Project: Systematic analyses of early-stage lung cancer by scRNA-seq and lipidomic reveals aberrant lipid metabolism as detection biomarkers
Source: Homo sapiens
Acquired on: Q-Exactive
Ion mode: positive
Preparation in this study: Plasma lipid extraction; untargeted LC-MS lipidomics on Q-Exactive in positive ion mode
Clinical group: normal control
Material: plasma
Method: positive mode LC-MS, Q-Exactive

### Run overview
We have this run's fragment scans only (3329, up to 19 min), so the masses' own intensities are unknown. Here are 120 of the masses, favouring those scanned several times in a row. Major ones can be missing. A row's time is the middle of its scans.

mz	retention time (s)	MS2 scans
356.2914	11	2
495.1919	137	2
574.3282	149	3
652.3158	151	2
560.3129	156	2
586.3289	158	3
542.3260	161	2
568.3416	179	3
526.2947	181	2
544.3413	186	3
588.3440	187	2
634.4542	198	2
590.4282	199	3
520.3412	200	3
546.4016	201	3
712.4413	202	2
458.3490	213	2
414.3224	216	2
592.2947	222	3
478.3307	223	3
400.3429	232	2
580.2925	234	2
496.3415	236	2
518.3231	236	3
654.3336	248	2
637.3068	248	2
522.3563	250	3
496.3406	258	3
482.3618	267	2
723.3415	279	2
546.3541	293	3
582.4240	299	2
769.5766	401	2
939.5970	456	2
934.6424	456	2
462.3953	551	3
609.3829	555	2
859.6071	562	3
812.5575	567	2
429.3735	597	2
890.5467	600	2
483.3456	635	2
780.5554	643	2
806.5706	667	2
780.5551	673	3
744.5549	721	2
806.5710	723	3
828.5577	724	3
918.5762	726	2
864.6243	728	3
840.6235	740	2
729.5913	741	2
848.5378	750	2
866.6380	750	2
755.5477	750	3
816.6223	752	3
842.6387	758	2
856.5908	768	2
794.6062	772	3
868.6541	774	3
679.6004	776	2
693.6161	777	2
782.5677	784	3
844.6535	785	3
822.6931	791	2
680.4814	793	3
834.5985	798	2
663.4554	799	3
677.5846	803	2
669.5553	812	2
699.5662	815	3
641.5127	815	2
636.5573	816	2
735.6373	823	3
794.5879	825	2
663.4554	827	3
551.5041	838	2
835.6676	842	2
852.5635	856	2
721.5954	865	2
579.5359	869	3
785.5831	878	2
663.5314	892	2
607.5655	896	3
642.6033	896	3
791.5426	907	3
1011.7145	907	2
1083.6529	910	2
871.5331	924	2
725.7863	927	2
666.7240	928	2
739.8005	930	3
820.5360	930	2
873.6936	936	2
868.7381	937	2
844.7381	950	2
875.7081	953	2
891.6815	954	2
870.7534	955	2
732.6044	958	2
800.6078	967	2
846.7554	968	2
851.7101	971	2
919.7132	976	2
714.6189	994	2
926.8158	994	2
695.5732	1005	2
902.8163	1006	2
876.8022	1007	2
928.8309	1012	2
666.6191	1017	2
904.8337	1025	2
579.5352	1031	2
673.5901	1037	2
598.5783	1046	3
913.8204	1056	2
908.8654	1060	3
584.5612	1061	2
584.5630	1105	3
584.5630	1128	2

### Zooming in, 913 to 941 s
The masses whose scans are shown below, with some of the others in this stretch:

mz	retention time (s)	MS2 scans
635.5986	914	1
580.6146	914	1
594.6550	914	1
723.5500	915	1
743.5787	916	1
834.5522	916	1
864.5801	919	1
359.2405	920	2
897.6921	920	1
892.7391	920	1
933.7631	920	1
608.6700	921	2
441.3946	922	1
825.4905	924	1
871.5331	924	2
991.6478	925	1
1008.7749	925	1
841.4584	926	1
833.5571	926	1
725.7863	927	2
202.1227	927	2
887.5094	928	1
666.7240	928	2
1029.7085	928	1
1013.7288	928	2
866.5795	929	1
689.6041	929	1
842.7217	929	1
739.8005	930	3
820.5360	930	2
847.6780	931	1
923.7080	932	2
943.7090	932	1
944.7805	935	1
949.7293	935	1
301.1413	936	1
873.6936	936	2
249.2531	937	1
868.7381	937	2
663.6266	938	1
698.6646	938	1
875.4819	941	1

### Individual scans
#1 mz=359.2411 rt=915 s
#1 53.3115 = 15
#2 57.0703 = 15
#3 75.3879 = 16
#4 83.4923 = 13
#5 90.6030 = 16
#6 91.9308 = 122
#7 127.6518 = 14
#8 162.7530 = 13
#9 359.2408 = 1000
Ion formula C17H36NaO6+; adduct and structure open. This ion alone may not settle the call.

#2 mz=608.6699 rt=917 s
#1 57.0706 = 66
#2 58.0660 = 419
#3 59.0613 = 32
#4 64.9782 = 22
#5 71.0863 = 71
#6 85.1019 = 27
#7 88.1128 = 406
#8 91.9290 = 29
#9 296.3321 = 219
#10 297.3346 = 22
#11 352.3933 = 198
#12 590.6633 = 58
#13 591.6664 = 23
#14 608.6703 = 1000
Ion C41H86NO+, likely [M]+ of C41H86NO; structure open. (p = 0.79).
Assigned peaks:
  608.6703 precursor
  590.6633 C41H84N+ (loss of H2O)
  352.3933 C24H50N+
  296.3321 C20H42N+
  88.1128 C5H14N+
  85.1019 C6H13+
  71.0863 C5H11+
  58.0660 C3H8N+
  57.0706 C4H9+
Ranked candidates for C41H86NO [M]+:
  12% CCCCCCCCCCCCCCCCCCCCCC[N+](C)(O)CCCCCCCCCCCCCCCCCC (in silico)
  5% CCCCCCCCCCCCCCCCCC[N+](C)(CCCC)CC(O)CCCCCCCCCCCCCCCC (in silico)
  83% not listed

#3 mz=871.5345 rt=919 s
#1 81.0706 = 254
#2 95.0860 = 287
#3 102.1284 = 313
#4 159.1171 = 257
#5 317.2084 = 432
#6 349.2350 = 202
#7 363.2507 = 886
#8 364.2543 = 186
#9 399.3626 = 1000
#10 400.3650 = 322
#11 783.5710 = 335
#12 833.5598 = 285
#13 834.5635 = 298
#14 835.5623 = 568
Neutral losses: HCl to 835.5623. Small ions: 159.1171 C12H15+, 102.1284 C6H16N+, 95.0860 C7H11+, 81.0706 C6H9+. No formula scored well. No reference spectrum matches.

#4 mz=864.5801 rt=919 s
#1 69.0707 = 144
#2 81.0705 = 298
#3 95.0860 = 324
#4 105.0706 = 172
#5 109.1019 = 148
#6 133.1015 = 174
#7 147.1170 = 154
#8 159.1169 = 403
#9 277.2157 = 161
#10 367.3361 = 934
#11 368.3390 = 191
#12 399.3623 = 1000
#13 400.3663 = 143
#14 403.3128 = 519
Small ions: 133.1015 C10H13+, 109.1019 C8H13+, 105.0706 C8H9+, 95.0860 C7H11+, 81.0705 C6H9+, 69.0707 C5H9+. No formula scored well. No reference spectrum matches.

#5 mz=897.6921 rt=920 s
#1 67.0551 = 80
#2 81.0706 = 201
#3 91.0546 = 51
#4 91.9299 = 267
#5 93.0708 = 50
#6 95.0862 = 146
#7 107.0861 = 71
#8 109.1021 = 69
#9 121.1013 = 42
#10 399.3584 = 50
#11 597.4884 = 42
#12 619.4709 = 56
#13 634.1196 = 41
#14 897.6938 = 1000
Best ion formula, uncertain: C57H94NaO6+. (p = 0.84).
Assigned peaks:
  897.6938 precursor
  121.1013 C9H13+
  109.1021 C8H13+
  107.0861 C8H11+
  95.0862 C7H11+
  93.0708 C7H9+
  91.0546 C7H7+
  81.0706 C6H9+
  67.0551 C5H7+

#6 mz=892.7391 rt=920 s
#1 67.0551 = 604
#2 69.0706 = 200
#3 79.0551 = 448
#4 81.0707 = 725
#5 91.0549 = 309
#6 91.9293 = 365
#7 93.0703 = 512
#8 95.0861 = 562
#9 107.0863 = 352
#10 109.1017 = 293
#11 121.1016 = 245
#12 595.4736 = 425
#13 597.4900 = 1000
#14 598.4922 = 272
[M+NH4]+ of TG 54:8, C57H94O6 (rule-based lipid annotation). Sum composition; the individual chains are not resolved.
Assigned peaks:
  597.4900 C39H65O4+
  595.4736 C39H63O4+
  121.1016 C9H13+
  109.1017 C8H13+
  107.0863 C8H11+
  95.0861 C7H11+
  93.0703 C7H9+
  91.0549 C7H7+
  81.0707 C6H9+
  79.0551 C6H7+
  69.0706 C5H9+
  67.0551 C5H7+

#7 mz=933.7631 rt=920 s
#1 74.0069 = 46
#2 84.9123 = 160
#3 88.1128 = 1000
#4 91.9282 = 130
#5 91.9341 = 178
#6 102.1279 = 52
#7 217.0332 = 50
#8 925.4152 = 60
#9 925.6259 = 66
Small ions: 102.1279 C6H16N+, 88.1128 C5H14N+. No formula scored well. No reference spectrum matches.

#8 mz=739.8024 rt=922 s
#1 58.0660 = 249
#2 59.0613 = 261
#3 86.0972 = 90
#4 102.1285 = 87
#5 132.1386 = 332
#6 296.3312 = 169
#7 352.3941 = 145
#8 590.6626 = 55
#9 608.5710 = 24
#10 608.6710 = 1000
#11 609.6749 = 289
Small ions: 132.1386 C7H18NO+, 102.1285 C6H16N+, 86.0972 C5H12N+, 59.0613 C2H7N2+, 58.0660 C3H8N+. No formula scored well. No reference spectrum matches.

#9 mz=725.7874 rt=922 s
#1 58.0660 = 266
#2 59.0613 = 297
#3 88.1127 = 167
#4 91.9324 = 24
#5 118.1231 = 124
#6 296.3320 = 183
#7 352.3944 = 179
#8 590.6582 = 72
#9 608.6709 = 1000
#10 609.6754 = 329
Small ions: 118.1231 C6H16NO+, 88.1127 C5H14N+, 59.0613 C2H7N2+, 58.0660 C3H8N+. No formula scored well. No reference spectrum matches.

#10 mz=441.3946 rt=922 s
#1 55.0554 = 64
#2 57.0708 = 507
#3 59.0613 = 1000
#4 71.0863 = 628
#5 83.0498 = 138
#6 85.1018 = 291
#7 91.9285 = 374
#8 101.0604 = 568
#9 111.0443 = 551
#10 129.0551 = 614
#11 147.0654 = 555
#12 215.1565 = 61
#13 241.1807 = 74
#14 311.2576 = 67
Ion C27H53O4+, likely [M+H]+ of C27H52O4; structure open. (p = 0.89). Likely class: Fatty Acyls.
Assigned peaks:
  311.2576 C19H35O3+
  241.1807 C14H25O3+
  147.0654 C6H11O4+
  129.0551 C6H9O3+
  111.0443 C6H7O2+
  101.0604 C5H9O2+
  85.1018 C6H13+
  83.0498 C5H7O+
  71.0863 C5H11+
  57.0708 C4H9+
  55.0554 C4H7+
Ranked candidates for C27H52O4 [M+H]+:
  14% CCCCCCCCCCCCCOC(=O)CCCCC(=O)OCCCCCCCC (in silico)
  86% not listed

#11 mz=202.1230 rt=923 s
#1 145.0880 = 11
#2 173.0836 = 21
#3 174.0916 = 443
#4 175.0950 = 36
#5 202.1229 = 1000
Tentatively 6-ethoxy-2,4-dimethylquinoline, CCOc1ccc2nc(C)cc(C)c2c1 (C13H15NO, [M+H]+). (p = 0.67). Likely class: Quinolines and derivatives.
Assigned peaks:
  202.1229 precursor
  174.0916 C11H12NO+ (loss of C2H4)
Ranked candidates for C13H15NO [M+H]+:
  67% 6-ethoxy-2,4-dimethylquinoline, CCOc1ccc2nc(C)cc(C)c2c1
  33% not listed

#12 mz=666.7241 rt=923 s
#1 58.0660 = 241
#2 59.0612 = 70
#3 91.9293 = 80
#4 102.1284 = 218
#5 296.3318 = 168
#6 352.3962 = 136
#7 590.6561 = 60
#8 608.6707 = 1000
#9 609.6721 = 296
Small ions: 102.1284 C6H16N+, 59.0612 C2H7N2+, 58.0660 C3H8N+. Ranked ion formulas (unconfirmed): C43H92N3O+ 0.22. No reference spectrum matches.

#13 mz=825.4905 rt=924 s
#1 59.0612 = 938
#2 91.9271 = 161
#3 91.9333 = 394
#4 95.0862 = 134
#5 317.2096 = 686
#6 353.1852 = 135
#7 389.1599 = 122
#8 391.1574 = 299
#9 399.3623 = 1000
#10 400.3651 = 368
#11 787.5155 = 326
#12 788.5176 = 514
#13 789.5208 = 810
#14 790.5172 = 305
Neutral losses: HCl to 789.5208. Small ions: 95.0862 C7H11+, 59.0612 C2H7N2+. No formula scored well. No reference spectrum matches.

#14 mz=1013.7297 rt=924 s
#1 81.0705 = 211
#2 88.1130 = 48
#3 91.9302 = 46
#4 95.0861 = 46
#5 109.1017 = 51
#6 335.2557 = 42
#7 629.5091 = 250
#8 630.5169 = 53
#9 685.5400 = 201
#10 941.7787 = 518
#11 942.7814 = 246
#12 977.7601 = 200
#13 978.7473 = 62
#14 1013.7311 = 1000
Neutral losses: HCl to 977.7601. Small ions: 109.1017 C8H13+, 95.0861 C7H11+, 88.1130 C5H14N+, 81.0705 C6H9+. No formula scored well. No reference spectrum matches.

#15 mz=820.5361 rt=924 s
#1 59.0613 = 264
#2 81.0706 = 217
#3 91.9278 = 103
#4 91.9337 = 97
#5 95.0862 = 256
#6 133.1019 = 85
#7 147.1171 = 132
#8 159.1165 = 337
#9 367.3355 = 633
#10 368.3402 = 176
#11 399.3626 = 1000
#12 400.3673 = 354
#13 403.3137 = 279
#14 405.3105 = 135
Small ions: 147.1171 C11H15+, 133.1019 C10H13+, 95.0862 C7H11+, 81.0706 C6H9+, 59.0613 C2H7N2+. No formula scored well. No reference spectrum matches.

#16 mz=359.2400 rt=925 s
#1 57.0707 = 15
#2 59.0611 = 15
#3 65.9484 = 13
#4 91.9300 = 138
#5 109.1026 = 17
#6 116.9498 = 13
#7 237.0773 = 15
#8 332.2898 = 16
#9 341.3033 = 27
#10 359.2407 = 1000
Ion formula C17H36NaO6+; adduct and structure open. This ion alone may not settle the call.

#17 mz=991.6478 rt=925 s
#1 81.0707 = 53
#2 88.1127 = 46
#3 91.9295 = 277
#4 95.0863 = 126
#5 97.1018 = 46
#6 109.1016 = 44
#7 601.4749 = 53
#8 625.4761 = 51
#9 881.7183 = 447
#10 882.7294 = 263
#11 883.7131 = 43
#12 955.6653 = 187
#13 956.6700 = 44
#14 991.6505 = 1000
Small ions: 109.1016 C8H13+, 97.1018 C7H13+, 95.0863 C7H11+, 88.1127 C5H14N+, 81.0707 C6H9+. No formula scored well. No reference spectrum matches.

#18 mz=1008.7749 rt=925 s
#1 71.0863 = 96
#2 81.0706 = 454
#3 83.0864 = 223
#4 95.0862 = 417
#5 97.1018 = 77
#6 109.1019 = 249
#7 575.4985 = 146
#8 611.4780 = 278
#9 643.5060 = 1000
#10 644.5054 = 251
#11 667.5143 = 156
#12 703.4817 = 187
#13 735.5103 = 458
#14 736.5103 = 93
Small ions: 109.1019 C8H13+, 97.1018 C7H13+, 95.0862 C7H11+, 83.0864 C6H11+, 81.0706 C6H9+, 71.0863 C5H11+. No formula scored well. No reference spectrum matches.

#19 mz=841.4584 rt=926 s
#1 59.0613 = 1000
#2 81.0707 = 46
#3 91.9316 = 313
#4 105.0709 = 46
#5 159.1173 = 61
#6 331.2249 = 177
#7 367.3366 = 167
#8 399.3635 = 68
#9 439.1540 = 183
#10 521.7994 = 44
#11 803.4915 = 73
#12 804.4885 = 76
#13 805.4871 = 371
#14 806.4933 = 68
Neutral losses: HCl to 805.4871. Small ions: 159.1173 C12H15+, 59.0613 C2H7N2+. No formula scored well. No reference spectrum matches.

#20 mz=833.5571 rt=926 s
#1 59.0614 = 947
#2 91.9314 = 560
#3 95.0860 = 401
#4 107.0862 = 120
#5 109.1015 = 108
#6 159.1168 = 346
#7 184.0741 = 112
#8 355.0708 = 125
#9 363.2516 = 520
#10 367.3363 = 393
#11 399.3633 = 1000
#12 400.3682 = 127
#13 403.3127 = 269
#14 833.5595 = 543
Small ions: 109.1015 C8H13+, 107.0862 C8H11+, 95.0860 C7H11+, 59.0614 C2H7N2+. No formula scored well. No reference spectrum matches.

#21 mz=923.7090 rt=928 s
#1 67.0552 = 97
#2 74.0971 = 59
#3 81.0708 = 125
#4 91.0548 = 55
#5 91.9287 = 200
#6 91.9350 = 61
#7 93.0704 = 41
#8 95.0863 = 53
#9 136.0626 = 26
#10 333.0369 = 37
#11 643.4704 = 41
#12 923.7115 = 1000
Ion formula C59H96NaO6+; adduct and structure open. (p = 0.97). Likely class: Glycerolipids. This ion alone may not settle the call.
Assigned peaks:
  923.7115 precursor
  643.4704 C41H64NaO4+
  95.0863 C7H11+
  93.0704 C7H9+
  91.0548 C7H7+
  81.0708 C6H9+
  67.0552 C5H7+

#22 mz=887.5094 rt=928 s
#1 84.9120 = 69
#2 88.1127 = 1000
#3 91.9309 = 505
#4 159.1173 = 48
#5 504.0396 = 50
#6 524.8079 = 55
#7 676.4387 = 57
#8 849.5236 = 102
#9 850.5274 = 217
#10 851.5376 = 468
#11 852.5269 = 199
Neutral losses: HCl to 851.5376. Small ions: 88.1127 C5H14N+. No formula scored well. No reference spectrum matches.

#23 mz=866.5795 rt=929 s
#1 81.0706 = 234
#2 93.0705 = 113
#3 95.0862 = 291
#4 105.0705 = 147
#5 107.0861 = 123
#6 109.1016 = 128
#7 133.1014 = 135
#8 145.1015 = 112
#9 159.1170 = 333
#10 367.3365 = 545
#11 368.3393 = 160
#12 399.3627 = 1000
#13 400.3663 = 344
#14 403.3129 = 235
Small ions: 145.1015 C11H13+, 133.1014 C10H13+, 109.1016 C8H13+, 107.0861 C8H11+, 105.0705 C8H9+, 95.0862 C7H11+, 93.0705 C7H9+, 81.0706 C6H9+. No formula scored well. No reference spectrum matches.

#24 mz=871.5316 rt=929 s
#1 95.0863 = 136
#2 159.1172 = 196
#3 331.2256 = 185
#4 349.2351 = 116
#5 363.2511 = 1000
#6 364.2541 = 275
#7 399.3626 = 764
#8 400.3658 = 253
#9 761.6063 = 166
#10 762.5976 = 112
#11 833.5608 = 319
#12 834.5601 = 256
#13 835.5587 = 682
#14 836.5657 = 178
Neutral losses: HCl to 835.5587. Small ions: 159.1172 C12H15+, 95.0863 C7H11+. No formula scored well. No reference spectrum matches.

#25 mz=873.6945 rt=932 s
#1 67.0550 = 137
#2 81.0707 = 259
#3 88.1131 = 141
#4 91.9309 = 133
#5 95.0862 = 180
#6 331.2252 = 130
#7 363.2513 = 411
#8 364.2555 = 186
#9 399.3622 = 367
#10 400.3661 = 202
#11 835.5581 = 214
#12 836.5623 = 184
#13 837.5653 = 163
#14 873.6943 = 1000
Best ion formula, uncertain: C55H94NaO6+.
Assigned peaks:
  873.6943 precursor
  363.2513 C20H36NaO4+
  331.2252 C19H32NaO3+
  95.0862 C7H11+
  81.0707 C6H9+
  67.0550 C5H7+

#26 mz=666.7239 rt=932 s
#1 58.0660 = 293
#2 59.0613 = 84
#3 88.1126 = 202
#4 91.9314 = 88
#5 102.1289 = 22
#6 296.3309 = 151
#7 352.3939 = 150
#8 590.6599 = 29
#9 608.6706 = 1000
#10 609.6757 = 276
Small ions: 88.1126 C5H14N+, 59.0613 C2H7N2+, 58.0660 C3H8N+. Ranked ion formulas (unconfirmed): C43H92N3O+ 0.18. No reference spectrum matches.

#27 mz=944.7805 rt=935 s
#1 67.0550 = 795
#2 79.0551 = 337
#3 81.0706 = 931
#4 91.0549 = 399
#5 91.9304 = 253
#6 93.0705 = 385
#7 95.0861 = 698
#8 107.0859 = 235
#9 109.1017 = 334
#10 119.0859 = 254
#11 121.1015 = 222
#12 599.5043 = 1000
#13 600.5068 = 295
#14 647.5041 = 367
Ion C61H102NO6+, likely [M+NH4]+ of C61H98O6; structure open. (p = 0.99). Likely class: Glycerolipids.
Assigned peaks:
  647.5041 C43H67O4+
  599.5043 C39H67O4+
  121.1015 C9H13+
  119.0859 C9H11+
  109.1017 C8H13+
  107.0859 C8H11+
  95.0861 C7H11+
  93.0705 C7H9+
  91.0549 C7H7+
  81.0706 C6H9+
  79.0551 C6H7+
  67.0550 C5H7+

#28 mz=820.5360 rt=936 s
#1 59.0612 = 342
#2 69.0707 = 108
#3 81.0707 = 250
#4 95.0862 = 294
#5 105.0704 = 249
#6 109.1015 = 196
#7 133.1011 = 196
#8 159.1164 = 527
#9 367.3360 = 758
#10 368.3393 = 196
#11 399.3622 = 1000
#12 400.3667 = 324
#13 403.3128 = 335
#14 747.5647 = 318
Small ions: 109.1015 C8H13+, 105.0704 C8H9+, 95.0862 C7H11+, 81.0707 C6H9+, 69.0707 C5H9+, 59.0612 C2H7N2+. No formula scored well. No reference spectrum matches.

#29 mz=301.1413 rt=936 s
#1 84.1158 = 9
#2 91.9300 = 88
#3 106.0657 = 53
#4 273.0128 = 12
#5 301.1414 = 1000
Best ion formula, uncertain: C16H22NaO4+. A better scan would help confirm this.

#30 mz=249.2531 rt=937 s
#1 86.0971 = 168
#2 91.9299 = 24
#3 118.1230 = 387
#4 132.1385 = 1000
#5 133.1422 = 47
Small ions: 132.1385 C7H18NO+, 118.1230 C6H16NO+. No formula scored well. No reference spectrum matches.

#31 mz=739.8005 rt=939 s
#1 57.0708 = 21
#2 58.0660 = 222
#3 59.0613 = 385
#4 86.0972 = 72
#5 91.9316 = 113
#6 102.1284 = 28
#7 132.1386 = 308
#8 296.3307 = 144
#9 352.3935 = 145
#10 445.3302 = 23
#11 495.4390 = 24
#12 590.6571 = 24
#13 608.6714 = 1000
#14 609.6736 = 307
Small ions: 132.1386 C7H18NO+, 86.0972 C5H12N+, 59.0613 C2H7N2+, 58.0660 C3H8N+. No formula scored well. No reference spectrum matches.

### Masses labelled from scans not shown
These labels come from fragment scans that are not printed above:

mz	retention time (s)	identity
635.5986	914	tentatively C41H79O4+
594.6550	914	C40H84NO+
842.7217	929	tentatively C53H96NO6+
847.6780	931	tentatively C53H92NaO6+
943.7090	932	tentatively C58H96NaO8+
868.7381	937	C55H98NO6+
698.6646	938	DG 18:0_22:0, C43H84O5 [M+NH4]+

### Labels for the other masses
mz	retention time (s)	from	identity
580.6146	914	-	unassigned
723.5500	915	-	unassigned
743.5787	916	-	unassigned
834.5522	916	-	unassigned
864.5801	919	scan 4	unassigned
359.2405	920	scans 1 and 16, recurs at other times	probably C17H36NaO6+ (perhaps background, or a peak's tail)
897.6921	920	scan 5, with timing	probably [M+Na]+ of the molecule that gives 892.7391 (TG 54:8)
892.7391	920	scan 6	TG 54:8, C57H94O6 [M+NH4]+
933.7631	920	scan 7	unassigned
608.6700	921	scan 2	probably C41H86NO [M]+
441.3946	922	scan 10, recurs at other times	probably C27H52O4 [M+H]+ (perhaps background, or a peak's tail)
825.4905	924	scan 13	unassigned
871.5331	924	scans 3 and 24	unassigned
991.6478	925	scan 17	unassigned
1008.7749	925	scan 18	unassigned
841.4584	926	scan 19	unassigned
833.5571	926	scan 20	unassigned
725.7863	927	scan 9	unassigned
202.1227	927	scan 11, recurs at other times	tentatively 6-ethoxy-2,4-dimethylquinoline, C13H15NO [M+H]+ (perhaps background, or a peak's tail)
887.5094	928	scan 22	unassigned
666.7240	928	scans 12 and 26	unassigned
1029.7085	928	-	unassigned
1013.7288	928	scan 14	unassigned
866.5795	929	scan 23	unassigned
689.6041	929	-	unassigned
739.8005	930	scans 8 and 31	unassigned
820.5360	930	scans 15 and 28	unassigned
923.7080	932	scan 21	probably C59H96NaO6+
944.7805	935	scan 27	probably C61H98O6 [M+NH4]+
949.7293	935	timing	probably [M+Na]+ of the molecule that gives 944.7805 (C61H98O6)
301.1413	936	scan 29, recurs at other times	tentatively C16H22NaO4+ (perhaps background, or a peak's tail)
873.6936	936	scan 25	tentatively C55H94NaO6+
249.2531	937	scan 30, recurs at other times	unassigned (perhaps background, or a peak's tail)
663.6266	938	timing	probably [M+H-H2O]+ of the molecule that gives 698.6646 (DG 18:0_22:0)
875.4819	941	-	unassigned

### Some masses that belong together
- At 920 s, 2 masses probably come from one molecule, TG 54:8 (C57H94O6): 892.7391 [M+NH4]+ and 897.6921 [M+Na]+.
- At 935 s, 2 masses probably come from one molecule, C61H98O6: 944.7805 [M+NH4]+ and 949.7293 [M+Na]+.
- At 938 s, 2 masses probably come from one molecule, DG 18:0_22:0 (C43H84O5): 698.6646 [M+NH4]+ and 663.6266 [M+H-H2O]+.